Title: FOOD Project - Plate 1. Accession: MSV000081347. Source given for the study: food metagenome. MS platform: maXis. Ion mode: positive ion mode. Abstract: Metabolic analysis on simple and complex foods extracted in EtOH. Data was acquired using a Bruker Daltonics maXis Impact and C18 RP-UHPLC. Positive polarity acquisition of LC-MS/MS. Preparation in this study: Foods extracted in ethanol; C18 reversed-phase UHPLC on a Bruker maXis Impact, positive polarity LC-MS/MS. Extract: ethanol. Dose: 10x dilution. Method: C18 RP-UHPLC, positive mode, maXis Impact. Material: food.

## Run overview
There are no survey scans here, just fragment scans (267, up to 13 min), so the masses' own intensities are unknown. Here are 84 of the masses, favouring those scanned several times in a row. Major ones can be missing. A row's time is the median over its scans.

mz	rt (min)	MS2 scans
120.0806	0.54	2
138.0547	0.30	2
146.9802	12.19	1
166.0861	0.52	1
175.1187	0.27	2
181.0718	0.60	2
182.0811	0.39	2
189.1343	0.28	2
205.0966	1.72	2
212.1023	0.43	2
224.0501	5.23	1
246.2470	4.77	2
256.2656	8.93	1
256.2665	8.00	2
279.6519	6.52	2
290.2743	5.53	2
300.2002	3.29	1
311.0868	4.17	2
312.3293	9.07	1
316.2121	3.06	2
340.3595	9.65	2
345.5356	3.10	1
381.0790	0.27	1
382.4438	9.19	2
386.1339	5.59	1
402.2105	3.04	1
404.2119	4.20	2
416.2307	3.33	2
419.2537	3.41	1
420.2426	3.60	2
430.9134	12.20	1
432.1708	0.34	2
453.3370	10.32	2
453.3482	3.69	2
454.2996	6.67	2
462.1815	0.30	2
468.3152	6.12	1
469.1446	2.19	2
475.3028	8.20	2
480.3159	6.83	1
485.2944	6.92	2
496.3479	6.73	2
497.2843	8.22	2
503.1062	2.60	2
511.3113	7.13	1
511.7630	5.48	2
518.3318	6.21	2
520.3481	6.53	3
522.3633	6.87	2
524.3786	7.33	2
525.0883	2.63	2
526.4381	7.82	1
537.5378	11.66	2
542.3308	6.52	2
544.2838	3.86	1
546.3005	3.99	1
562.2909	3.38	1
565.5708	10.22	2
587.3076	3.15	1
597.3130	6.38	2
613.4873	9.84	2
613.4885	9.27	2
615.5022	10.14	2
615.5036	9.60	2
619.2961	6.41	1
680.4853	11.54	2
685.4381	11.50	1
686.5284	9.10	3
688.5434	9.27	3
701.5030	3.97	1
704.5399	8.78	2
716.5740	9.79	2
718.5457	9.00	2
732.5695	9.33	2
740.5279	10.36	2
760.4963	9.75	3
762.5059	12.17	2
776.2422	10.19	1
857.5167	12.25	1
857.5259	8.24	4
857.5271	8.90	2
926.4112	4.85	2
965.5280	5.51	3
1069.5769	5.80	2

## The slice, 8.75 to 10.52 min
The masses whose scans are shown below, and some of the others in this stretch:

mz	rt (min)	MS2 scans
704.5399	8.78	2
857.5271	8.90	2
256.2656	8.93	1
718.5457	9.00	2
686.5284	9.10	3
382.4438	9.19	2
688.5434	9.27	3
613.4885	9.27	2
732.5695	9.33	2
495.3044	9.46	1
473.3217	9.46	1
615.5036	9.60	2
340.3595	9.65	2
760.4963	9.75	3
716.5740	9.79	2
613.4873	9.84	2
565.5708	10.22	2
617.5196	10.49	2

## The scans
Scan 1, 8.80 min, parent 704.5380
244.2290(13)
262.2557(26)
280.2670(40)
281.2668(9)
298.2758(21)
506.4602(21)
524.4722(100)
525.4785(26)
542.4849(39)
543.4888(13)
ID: Losses from the precursor: C6H10O5 to 542.4849, C6H12O6 to 524.4722. No formula scored well. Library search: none.

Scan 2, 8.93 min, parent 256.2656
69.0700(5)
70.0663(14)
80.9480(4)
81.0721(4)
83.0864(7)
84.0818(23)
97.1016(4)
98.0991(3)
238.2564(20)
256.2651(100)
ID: Ion formula probably C16H34NO+. A better scan would help confirm this.

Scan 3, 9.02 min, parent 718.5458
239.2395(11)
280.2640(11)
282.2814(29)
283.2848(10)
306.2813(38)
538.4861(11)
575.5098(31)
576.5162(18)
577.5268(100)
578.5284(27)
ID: Composition C39H76NO10+; not identified further. A better scan would help confirm this.

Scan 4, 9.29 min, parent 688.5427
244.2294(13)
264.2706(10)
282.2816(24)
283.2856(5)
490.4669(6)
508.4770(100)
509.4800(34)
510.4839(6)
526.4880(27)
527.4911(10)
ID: Losses from the precursor: C6H10O5 to 526.4880, C6H12O6 to 508.4770. No formula scored well. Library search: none.

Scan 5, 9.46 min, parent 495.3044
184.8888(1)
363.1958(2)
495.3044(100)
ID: Ion formula probably C33H39N2O2+. A better scan would help confirm this.

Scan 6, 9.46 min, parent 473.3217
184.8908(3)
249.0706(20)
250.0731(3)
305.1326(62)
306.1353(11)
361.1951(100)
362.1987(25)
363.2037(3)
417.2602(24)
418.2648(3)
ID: C29H46O3P+; most likely C29H45O3P as [M+H]+. No structure assigned.

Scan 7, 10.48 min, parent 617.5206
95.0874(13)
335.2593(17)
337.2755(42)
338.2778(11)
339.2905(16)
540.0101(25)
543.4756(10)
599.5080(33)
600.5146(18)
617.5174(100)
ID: Losses from the precursor: H2O to 599.5080. No formula scored well. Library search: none.

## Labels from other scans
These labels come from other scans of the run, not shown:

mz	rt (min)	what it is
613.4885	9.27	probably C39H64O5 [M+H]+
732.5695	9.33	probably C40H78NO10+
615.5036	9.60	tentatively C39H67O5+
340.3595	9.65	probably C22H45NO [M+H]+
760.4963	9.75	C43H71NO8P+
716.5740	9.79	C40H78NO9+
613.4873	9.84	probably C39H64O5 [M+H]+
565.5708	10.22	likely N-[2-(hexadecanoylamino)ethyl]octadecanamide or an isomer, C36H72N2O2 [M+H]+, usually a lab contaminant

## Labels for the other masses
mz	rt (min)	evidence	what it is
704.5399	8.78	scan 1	unknown
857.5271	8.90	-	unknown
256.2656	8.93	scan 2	tentatively C16H34NO+
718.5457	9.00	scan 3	probably C39H76NO10+
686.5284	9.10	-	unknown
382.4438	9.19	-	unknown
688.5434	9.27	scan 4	unknown
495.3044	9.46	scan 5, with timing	tentatively C33H39N2O2+, though it may just be [M+Na]+ of the molecule that gives 473.3217 (C29H45O3P)
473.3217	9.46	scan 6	probably C29H45O3P [M+H]+
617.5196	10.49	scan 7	unknown